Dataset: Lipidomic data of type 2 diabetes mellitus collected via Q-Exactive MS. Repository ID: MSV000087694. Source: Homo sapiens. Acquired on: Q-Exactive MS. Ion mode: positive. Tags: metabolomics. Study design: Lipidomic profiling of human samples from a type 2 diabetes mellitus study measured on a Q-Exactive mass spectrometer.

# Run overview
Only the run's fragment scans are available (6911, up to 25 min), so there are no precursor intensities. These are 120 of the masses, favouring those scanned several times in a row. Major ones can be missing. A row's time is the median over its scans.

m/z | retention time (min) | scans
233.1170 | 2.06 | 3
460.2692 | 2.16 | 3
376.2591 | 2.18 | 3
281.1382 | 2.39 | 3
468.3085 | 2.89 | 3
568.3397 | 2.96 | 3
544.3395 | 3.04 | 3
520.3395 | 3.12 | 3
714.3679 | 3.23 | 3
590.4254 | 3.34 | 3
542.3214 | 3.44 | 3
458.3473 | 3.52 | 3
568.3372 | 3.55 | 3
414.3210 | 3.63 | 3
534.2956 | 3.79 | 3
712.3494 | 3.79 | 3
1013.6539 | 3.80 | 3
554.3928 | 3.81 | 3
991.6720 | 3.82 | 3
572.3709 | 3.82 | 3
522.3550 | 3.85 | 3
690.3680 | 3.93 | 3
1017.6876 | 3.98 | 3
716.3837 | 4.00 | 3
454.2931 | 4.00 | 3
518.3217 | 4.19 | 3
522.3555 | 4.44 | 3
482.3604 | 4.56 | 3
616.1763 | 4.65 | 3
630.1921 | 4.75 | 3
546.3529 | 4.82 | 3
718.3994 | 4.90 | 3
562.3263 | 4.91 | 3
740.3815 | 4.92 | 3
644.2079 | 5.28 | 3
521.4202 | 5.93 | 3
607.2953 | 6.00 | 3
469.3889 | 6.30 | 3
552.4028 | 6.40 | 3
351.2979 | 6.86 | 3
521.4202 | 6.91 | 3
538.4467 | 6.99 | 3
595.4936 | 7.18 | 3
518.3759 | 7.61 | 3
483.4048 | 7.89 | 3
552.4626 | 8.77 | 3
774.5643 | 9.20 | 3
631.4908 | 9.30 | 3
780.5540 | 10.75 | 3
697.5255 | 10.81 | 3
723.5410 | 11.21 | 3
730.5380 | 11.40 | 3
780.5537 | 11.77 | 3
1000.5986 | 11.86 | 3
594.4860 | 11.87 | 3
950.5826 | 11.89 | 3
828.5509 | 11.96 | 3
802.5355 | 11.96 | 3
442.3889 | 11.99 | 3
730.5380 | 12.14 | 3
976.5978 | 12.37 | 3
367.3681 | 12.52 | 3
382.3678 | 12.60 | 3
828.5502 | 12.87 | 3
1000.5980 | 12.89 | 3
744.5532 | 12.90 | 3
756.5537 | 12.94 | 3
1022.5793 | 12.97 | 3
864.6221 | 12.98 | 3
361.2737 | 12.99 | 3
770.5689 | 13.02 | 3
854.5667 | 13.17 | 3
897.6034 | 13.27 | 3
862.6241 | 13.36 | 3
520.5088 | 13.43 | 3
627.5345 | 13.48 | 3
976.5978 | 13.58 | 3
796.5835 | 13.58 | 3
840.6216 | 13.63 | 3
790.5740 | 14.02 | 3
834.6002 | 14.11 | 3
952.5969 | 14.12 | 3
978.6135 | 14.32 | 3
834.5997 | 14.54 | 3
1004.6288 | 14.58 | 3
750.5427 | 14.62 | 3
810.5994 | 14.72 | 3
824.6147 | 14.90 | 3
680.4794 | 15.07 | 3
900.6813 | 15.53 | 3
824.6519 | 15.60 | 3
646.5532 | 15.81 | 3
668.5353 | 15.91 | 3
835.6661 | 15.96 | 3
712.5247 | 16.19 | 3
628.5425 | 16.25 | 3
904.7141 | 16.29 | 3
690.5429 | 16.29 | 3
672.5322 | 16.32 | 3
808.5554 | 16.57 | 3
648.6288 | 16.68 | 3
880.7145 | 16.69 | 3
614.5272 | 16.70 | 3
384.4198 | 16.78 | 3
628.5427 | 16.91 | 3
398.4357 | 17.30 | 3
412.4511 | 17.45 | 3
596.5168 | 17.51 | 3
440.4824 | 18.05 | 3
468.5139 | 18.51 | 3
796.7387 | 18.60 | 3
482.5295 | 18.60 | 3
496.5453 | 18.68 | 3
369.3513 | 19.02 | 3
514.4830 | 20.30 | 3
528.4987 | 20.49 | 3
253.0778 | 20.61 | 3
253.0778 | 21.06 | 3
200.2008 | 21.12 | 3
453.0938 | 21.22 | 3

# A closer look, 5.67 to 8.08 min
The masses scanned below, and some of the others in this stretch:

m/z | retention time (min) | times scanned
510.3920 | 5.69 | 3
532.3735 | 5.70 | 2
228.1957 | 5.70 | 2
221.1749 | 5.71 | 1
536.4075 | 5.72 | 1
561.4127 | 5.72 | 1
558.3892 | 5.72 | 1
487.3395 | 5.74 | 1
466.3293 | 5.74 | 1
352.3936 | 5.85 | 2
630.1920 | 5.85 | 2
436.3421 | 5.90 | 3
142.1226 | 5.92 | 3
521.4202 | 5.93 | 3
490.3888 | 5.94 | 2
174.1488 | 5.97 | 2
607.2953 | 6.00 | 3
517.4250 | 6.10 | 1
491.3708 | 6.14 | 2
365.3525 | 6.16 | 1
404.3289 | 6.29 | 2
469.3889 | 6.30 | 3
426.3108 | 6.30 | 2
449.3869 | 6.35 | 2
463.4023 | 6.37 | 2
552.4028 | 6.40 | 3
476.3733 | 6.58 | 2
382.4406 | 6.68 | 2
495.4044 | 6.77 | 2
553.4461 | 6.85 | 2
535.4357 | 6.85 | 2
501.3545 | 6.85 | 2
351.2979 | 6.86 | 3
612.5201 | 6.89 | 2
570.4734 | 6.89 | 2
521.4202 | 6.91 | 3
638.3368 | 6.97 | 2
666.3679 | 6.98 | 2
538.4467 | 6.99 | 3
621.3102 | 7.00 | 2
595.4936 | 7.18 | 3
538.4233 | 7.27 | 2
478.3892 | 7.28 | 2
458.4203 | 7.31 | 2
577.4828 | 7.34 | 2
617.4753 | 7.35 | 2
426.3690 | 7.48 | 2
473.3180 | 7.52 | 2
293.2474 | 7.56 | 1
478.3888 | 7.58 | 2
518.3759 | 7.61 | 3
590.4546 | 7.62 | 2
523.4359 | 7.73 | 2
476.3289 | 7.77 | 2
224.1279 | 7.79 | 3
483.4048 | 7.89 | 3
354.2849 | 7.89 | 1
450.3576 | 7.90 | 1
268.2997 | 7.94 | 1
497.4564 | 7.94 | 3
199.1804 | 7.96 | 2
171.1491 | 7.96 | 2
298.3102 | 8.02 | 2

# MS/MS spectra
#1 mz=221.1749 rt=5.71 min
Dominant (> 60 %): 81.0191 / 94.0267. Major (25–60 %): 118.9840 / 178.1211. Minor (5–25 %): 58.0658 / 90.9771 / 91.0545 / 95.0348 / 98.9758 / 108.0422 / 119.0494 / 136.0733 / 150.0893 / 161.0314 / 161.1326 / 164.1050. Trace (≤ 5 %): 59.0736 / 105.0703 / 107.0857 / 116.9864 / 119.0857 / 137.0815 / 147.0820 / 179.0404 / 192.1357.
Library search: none. Formula: undetermined.

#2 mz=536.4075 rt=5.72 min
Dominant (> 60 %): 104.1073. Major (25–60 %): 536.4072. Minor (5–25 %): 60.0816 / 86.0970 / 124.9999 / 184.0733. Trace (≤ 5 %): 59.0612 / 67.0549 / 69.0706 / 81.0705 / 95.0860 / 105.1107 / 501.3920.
Probably LPC O-20:1, C28H58NO6P, as [M+H]+. Confidence 0.85.
Peaks: m/z 536.4072 C28H59NO6P+ precursor | m/z 184.0733 C5H15NO4P+ | m/z 124.9999 C2H6O4P+ | m/z 104.1073 C5H14NO+ | m/z 86.0970 C5H12N+ | m/z 81.0705 C6H9+ | m/z 60.0816 C3H10N+

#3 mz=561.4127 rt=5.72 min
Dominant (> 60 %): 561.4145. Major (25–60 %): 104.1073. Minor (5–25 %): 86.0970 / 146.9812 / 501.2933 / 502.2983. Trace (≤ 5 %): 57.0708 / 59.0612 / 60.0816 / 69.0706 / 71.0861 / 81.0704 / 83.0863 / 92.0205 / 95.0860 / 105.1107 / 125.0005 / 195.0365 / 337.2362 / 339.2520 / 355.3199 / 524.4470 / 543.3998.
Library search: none. Formula: undetermined. Small ions: 104.1073 C5H14NO+, 86.0970 C5H12N+.

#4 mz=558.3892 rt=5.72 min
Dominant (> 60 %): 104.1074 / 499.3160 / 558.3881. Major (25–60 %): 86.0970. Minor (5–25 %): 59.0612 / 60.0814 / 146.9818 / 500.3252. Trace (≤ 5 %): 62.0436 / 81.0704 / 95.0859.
Comes out with scan 2, and together they fit one molecule, C28H58NO6P, as [M+H]+ there and [M+Na]+ here. The ion is then C28H58NNaO6P+.
Peaks: m/z 558.3881 C28H58NNaO6P+ precursor | m/z 499.3160 C25H49NaO6P+ | m/z 146.9818 C2H5NaO4P+ | m/z 104.1074 C5H14NO+ | m/z 86.0970 C5H12N+ | m/z 81.0704 C6H9+ | m/z 60.0814 C3H10N+

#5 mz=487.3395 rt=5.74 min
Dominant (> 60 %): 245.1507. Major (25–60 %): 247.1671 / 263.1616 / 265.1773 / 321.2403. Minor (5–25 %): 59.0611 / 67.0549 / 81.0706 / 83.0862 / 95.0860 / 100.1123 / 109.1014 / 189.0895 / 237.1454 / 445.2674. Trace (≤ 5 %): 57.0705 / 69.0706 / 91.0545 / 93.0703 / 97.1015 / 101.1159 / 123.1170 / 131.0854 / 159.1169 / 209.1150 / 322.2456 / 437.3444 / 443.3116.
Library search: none. Formula: undetermined. Small ions: 109.1014 C8H13+, 100.1123 C6H14N+, 95.0860 C7H11+, 83.0862 C6H11+, 81.0706 C6H9+, 67.0549 C5H7+.

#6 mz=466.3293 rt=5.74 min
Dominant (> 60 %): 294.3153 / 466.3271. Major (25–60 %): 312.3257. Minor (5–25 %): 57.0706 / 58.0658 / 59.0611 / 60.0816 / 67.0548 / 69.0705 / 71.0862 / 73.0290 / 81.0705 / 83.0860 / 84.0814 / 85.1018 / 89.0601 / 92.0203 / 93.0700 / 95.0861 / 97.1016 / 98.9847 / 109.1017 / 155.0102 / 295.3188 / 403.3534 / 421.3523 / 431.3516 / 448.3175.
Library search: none. Formula: undetermined. Small ions: 109.1017 C8H13+, 97.1016 C7H13+, 95.0861 C7H11+, 93.0700 C7H9+, 89.0601 C4H9O2+, 85.1018 C6H13+, 84.0814 C5H10N+, 83.0860 C6H11+, 81.0705 C6H9+, 73.0290 C3H5O2+, 71.0862 C5H11+, 69.0705 C5H9+, 67.0548 C5H7+.

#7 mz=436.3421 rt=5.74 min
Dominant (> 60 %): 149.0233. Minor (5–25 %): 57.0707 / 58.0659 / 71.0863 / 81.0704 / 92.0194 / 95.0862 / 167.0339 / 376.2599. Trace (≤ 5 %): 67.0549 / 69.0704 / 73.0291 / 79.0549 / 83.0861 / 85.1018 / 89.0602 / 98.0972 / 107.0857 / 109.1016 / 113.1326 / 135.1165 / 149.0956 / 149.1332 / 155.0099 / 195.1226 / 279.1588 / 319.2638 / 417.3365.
C26H46NO4+; most likely C26H42O4 as [M+NH4]+. No structure assigned. A better scan would help confirm this. Confidence 0.77.
Peaks: m/z 167.0339 C8H7O4+ | m/z 149.0233 C8H5O3+ | m/z 95.0862 C7H11+ | m/z 81.0704 C6H9+ | m/z 73.0291 C3H5O2+ | m/z 71.0863 C5H11+ | m/z 57.0707 C4H9+

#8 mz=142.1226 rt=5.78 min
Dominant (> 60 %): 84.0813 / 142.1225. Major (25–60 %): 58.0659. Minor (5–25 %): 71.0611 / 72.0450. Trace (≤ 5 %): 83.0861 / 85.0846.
C8H16NO+; most likely C8H15NO as [M+H]+. No structure assigned. Confidence 0.72.
Peaks: m/z 142.1225 C8H16NO+ precursor | m/z 84.0813 C5H10N+ | m/z 72.0450 C3H6NO+ | m/z 58.0659 C3H8N+

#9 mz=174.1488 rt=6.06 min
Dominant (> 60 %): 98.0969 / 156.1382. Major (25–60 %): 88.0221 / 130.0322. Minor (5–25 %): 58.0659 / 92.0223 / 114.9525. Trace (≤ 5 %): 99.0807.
Composition C9H20NO2+; not identified further. Confidence 1.00.
Peaks: m/z 156.1382 C9H18NO+ | m/z 98.0969 C6H12N+ | m/z 58.0659 C3H8N+

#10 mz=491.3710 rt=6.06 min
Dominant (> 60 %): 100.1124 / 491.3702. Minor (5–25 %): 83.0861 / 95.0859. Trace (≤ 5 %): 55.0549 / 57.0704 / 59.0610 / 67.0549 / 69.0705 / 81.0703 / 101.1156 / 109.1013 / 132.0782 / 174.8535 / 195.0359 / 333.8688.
Ion formula probably C28H52NaO5+. This ion alone may not settle the call. Much of the strong signal is not assigned to this ion.

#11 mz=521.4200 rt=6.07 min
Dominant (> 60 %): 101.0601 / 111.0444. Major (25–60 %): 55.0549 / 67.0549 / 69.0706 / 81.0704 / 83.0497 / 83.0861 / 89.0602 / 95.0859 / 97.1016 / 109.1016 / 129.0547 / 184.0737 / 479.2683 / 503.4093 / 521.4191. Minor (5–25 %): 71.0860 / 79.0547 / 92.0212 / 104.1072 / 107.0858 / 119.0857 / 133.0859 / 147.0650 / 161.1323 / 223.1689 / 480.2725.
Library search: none. Formula: undetermined. Small ions: 133.0859 C6H13O3+, 129.0547 C6H9O3+, 119.0857 C9H11+, 111.0444 C6H7O2+, 109.1016 C8H13+, 107.0858 C8H11+, 104.1072 C5H14NO+, 101.0601 C5H9O2+, 97.1016 C7H13+, 95.0859 C7H11+, 89.0602 C4H9O2+, 83.0861 C6H11+, 83.0497 C5H7O+, 81.0704 C6H9+, 79.0547 C6H7+, 71.0860 C5H11+, 67.0549 C5H7+.

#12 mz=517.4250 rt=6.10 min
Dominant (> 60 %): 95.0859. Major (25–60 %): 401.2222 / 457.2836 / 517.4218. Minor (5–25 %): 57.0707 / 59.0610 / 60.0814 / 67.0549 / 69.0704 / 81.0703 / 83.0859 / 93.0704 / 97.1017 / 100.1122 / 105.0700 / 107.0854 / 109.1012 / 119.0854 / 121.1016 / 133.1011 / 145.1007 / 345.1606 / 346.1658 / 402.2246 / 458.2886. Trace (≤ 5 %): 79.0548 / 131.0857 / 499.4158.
Ion formula probably C33H57O4+.
Peaks: m/z 517.4218 C33H57O4+ precursor | m/z 499.4158 C33H55O3+ | m/z 145.1007 C11H13+ | m/z 133.1011 C10H13+ | m/z 131.0857 C10H11+ | m/z 121.1016 C9H13+ | m/z 119.0854 C9H11+ | m/z 109.1012 C8H13+ | m/z 107.0854 C8H11+ | m/z 105.0700 C8H9+ | m/z 97.1017 C7H13+ | m/z 95.0859 C7H11+ | m/z 93.0704 C7H9+ | m/z 83.0859 C6H11+ | m/z 81.0703 C6H9+ | m/z 79.0548 C6H7+ | m/z 69.0704 C5H9+ | m/z 67.0549 C5H7+ | m/z 57.0707 C4H9+

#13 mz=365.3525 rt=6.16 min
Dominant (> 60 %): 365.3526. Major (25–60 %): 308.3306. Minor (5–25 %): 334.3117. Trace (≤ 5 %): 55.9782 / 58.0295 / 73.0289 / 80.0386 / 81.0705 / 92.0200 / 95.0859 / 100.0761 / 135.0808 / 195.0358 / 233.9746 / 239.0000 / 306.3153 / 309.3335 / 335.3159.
Composition C23H45N2O+; not identified further.

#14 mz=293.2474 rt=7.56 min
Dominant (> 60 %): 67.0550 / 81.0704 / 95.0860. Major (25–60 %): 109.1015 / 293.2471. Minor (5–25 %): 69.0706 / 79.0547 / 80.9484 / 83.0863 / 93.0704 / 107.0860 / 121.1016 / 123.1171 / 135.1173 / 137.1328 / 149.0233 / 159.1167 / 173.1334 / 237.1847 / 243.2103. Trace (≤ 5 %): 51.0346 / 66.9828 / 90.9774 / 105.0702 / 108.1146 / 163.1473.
Probably FA 18:3 methyl ester, C19H32O2, as [M+H]+. Confidence 0.72.
Peaks: m/z 293.2471 C19H33O2+ precursor | m/z 237.1847 C15H25O2+ | m/z 159.1167 C12H15+ | m/z 137.1328 C10H17+ | m/z 135.1173 C10H15+ | m/z 123.1171 C9H15+ | m/z 121.1016 C9H13+ | m/z 109.1015 C8H13+ | m/z 107.0860 C8H11+ | m/z 105.0702 C8H9+ | m/z 95.0860 C7H11+ | m/z 93.0704 C7H9+ | m/z 83.0863 C6H11+ | m/z 81.0704 C6H9+ | m/z 79.0547 C6H7+ | m/z 69.0706 C5H9+ | m/z 67.0550 C5H7+

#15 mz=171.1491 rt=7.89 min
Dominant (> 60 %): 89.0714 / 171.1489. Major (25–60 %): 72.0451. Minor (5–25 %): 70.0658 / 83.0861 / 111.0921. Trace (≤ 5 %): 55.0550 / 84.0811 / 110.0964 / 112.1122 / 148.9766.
C9H19N2O+; most likely C9H18N2O as [M+H]+. No structure assigned. Confidence 0.92.
Structure candidates for C9H18N2O [M+H]+, most likely first: 3-Cyclohexyl-1,1-dimethylurea, CN(C)C(=O)NC1CCCCC1 28% | none of these 72%
Peaks: m/z 171.1489 C9H19N2O+ precursor | m/z 112.1122 C7H14N+ | m/z 111.0921 C6H11N2+ | m/z 89.0714 C3H9N2O+ | m/z 83.0861 C6H11+ | m/z 72.0451 C3H6NO+ | m/z 70.0658 C4H8N+ | m/z 55.0550 C4H7+

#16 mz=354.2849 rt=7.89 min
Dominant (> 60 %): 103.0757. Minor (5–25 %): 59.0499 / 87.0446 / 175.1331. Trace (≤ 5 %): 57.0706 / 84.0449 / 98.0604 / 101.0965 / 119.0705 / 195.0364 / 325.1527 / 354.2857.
C17H40NO6+; most likely C17H36O6 as [M+NH4]+. No structure assigned. Confidence 0.94. Class: Organooxygen compounds.
Structure candidates for C17H36O6 [M+NH4]+, most likely first: CCCCOCCOCCOCOCCOCCOCCCC 42% | none of these 58%
Peaks: m/z 354.2857 C17H40NO6+ precursor | m/z 175.1331 C9H19O3+ | m/z 119.0705 C5H11O3+ | m/z 103.0757 C5H11O2+ | m/z 87.0446 C4H7O2+ | m/z 59.0499 C3H7O+ | m/z 57.0706 C4H9+

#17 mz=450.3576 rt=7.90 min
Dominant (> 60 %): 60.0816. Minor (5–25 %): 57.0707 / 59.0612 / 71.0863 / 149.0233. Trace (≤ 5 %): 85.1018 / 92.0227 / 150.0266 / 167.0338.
Composition C27H48NO4+; not identified further. This ion alone may not settle the call. Confidence 0.91.
Peaks: m/z 167.0338 C8H7O4+ | m/z 149.0233 C8H5O3+ | m/z 71.0863 C5H11+ | m/z 57.0707 C4H9+

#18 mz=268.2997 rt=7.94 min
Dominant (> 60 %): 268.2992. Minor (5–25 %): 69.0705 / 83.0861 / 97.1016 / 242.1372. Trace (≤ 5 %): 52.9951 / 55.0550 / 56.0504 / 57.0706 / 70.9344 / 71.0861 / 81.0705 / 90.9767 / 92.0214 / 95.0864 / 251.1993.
[M+H]+ of C18H37N; a weak lead is 2-dodecyl-6-methylpiperidine, CCCCCCCCCCCCC1CCCC(C)N1 or something close to it. Confidence 0.52. Class: Harmala alkaloids.
Structure candidates for C18H37N [M+H]+, most likely first: 2-dodecyl-6-methylpiperidine, CCCCCCCCCCCCC1CCCC(C)N1 33% | Oleylamine, CCCCCCCCC=CCCCCCCCCN 5% | none of these 62%
Peaks: m/z 268.2992 C18H38N+ precursor | m/z 97.1016 C7H13+ | m/z 95.0864 C7H11+ | m/z 83.0861 C6H11+ | m/z 81.0705 C6H9+ | m/z 71.0861 C5H11+ | m/z 69.0705 C5H9+ | m/z 57.0706 C4H9+ | m/z 56.0504 C3H6N+ | m/z 55.0550 C4H7+

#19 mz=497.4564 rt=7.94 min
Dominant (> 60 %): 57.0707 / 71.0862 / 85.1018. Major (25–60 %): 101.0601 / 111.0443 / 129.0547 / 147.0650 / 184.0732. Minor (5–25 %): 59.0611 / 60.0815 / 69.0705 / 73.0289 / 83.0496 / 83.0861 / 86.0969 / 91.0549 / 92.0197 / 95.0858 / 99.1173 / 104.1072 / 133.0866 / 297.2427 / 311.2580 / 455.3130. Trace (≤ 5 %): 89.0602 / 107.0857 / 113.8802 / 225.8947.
Composition C31H61O4+; not identified further. Confidence 0.99. Class: Fatty Acyls.
Peaks: m/z 311.2580 C19H35O3+ | m/z 297.2427 C18H33O3+ | m/z 147.0650 C6H11O4+ | m/z 129.0547 C6H9O3+ | m/z 111.0443 C6H7O2+ | m/z 107.0857 C8H11+ | m/z 101.0601 C5H9O2+ | m/z 99.1173 C7H15+ | m/z 95.0858 C7H11+ | m/z 91.0549 C7H7+ | m/z 85.1018 C6H13+ | m/z 83.0861 C6H11+ | m/z 83.0496 C5H7O+ | m/z 73.0289 C3H5O2+ | m/z 71.0862 C5H11+ | m/z 69.0705 C5H9+ | m/z 57.0707 C4H9+

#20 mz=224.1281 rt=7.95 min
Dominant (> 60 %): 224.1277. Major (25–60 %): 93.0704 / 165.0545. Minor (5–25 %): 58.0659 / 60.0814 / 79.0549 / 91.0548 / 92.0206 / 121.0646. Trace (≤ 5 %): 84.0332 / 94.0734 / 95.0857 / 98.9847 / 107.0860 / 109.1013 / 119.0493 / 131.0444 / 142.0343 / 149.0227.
Composition C12H18NO3+; not identified further. Confidence 1.00.
Structure candidates for C12H18NO3 [M]+, most likely first: tyrosine betaine, C[N+](C)(C)C(Cc1ccc(O)cc1)C(=O)O 10% | C[N+](C)(C)CC(OC(=O)O)c1ccccc1 (in silico) 5% | none of these 85%
Peaks: m/z 224.1277 C12H18NO3+ precursor | m/z 165.0545 C9H9O3+ | m/z 121.0646 C8H9O+ | m/z 119.0493 C8H7O+ | m/z 109.1013 C8H13+ | m/z 107.0860 C8H11+ | m/z 95.0857 C7H11+ | m/z 93.0704 C7H9+ | m/z 91.0548 C7H7+ | m/z 79.0549 C6H7+ | m/z 60.0814 C3H10N+ | m/z 58.0659 C3H8N+

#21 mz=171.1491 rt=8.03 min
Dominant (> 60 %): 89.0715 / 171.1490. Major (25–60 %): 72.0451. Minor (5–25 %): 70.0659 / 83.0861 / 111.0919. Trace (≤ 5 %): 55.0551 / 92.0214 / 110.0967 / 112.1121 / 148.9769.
C9H19N2O+; most likely C9H18N2O as [M+H]+. No structure assigned. Confidence 0.92.
Structure candidates for C9H18N2O [M+H]+, most likely first: 3-Cyclohexyl-1,1-dimethylurea, CN(C)C(=O)NC1CCCCC1 28% | none of these 72%
Peaks: m/z 171.1490 C9H19N2O+ precursor | m/z 112.1121 C7H14N+ | m/z 111.0919 C6H11N2+ | m/z 89.0715 C3H9N2O+ | m/z 83.0861 C6H11+ | m/z 72.0451 C3H6NO+ | m/z 70.0659 C4H8N+ | m/z 55.0551 C4H7+

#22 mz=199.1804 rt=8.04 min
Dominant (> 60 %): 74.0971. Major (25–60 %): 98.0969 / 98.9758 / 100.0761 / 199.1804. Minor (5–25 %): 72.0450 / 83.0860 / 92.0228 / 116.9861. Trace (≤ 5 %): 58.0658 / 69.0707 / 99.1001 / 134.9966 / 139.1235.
C11H23N2O+; most likely C11H22N2O as [M+H]+. No structure assigned. Confidence 0.97.
Structure candidates for C11H22N2O [M+H]+, most likely first: 3-cyclohexyl-1,1-diethylurea, CCN(CC)C(=O)NC1CCCCC1 14% | none of these 86%
Peaks: m/z 199.1804 C11H23N2O+ precursor | m/z 100.0761 C5H10NO+ | m/z 98.0969 C6H12N+ | m/z 83.0860 C6H11+ | m/z 74.0971 C4H12N+ | m/z 72.0450 C3H6NO+

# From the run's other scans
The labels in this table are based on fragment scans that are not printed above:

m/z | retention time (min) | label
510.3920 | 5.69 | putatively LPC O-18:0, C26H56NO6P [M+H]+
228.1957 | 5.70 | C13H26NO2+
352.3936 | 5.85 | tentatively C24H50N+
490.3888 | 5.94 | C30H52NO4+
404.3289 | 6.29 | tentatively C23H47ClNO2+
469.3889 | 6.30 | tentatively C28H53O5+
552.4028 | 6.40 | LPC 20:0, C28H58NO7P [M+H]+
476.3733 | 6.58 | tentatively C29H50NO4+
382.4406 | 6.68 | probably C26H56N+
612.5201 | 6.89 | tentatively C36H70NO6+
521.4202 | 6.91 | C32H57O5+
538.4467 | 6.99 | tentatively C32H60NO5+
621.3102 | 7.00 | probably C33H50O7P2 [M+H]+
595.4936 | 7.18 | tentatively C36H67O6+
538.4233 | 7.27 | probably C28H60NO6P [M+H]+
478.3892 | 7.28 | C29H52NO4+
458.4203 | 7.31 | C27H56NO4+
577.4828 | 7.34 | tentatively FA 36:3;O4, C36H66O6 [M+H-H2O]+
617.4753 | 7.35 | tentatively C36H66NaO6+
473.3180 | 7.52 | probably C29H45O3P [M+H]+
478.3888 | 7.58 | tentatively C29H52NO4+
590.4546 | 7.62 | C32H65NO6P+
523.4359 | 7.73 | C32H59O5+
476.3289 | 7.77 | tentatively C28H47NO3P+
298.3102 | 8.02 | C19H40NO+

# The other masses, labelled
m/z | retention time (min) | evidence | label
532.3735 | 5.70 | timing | probably [M+Na]+ of the molecule that gives 510.3920 (putatively LPC O-18:0)
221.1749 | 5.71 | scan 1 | unknown
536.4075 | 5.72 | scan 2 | likely LPC O-20:1, C28H58NO6P [M+H]+
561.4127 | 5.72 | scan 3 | unknown
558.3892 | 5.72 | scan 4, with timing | probably [M+Na]+ of the molecule that gives 536.4075 (likely LPC O-20:1)
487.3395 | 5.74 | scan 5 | unknown
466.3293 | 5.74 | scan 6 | unknown
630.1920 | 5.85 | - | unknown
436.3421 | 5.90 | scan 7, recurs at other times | probably C26H42O4 [M+NH4]+ (perhaps background, or a peak's tail)
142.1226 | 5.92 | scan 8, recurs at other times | probably C8H15NO [M+H]+ (perhaps background, or a peak's tail)
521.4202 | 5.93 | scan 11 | unknown
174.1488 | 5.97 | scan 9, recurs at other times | C9H20NO2+ (perhaps background, or a peak's tail)
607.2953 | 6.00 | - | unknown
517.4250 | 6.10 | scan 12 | tentatively C33H57O4+
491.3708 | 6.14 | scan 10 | tentatively C28H52NaO5+ (the spectrum may be mixed)
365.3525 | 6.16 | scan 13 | probably C23H45N2O+
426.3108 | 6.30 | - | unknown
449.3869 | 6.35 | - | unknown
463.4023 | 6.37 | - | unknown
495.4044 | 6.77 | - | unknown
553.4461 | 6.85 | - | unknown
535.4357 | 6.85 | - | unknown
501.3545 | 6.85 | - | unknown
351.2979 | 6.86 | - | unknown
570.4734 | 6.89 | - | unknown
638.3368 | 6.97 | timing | probably [M+NH4]+ of the molecule that gives 621.3102 (C33H50O7P2)
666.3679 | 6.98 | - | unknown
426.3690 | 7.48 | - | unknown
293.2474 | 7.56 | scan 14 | likely FA 18:3 methyl ester, C19H32O2 [M+H]+
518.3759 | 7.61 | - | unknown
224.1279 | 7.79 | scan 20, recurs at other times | C12H18NO3+ (perhaps background, or a peak's tail)
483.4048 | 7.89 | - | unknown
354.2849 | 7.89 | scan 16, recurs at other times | probably C17H36O6 [M+NH4]+ (perhaps background, or a peak's tail)
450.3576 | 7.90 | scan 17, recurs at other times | probably C27H48NO4+ (perhaps background, or a peak's tail)
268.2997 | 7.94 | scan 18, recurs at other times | tentatively 2-dodecyl-6-methylpiperidine or an isomer, C18H37N [M+H]+ (perhaps background, or a peak's tail)
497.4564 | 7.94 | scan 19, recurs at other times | C31H61O4+ (perhaps background, or a peak's tail)
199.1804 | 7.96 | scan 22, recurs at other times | probably C11H22N2O [M+H]+ (perhaps background, or a peak's tail)
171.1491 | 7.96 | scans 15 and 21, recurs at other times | probably C9H18N2O [M+H]+ (perhaps background, or a peak's tail)

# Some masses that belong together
- At 5.69 min, 2 masses probably come from one molecule, putatively LPC O-18:0 (C26H56NO6P): 510.3920 [M+H]+ and 532.3735 [M+Na]+.
- At 5.72 min, 2 masses probably come from one molecule, likely LPC O-20:1 (C28H58NO6P): 536.4075 [M+H]+ and 558.3892 [M+Na]+.
- At 7.00 min, 2 masses probably come from one molecule, C33H50O7P2: 621.3102 [M+H]+ and 638.3368 [M+NH4]+.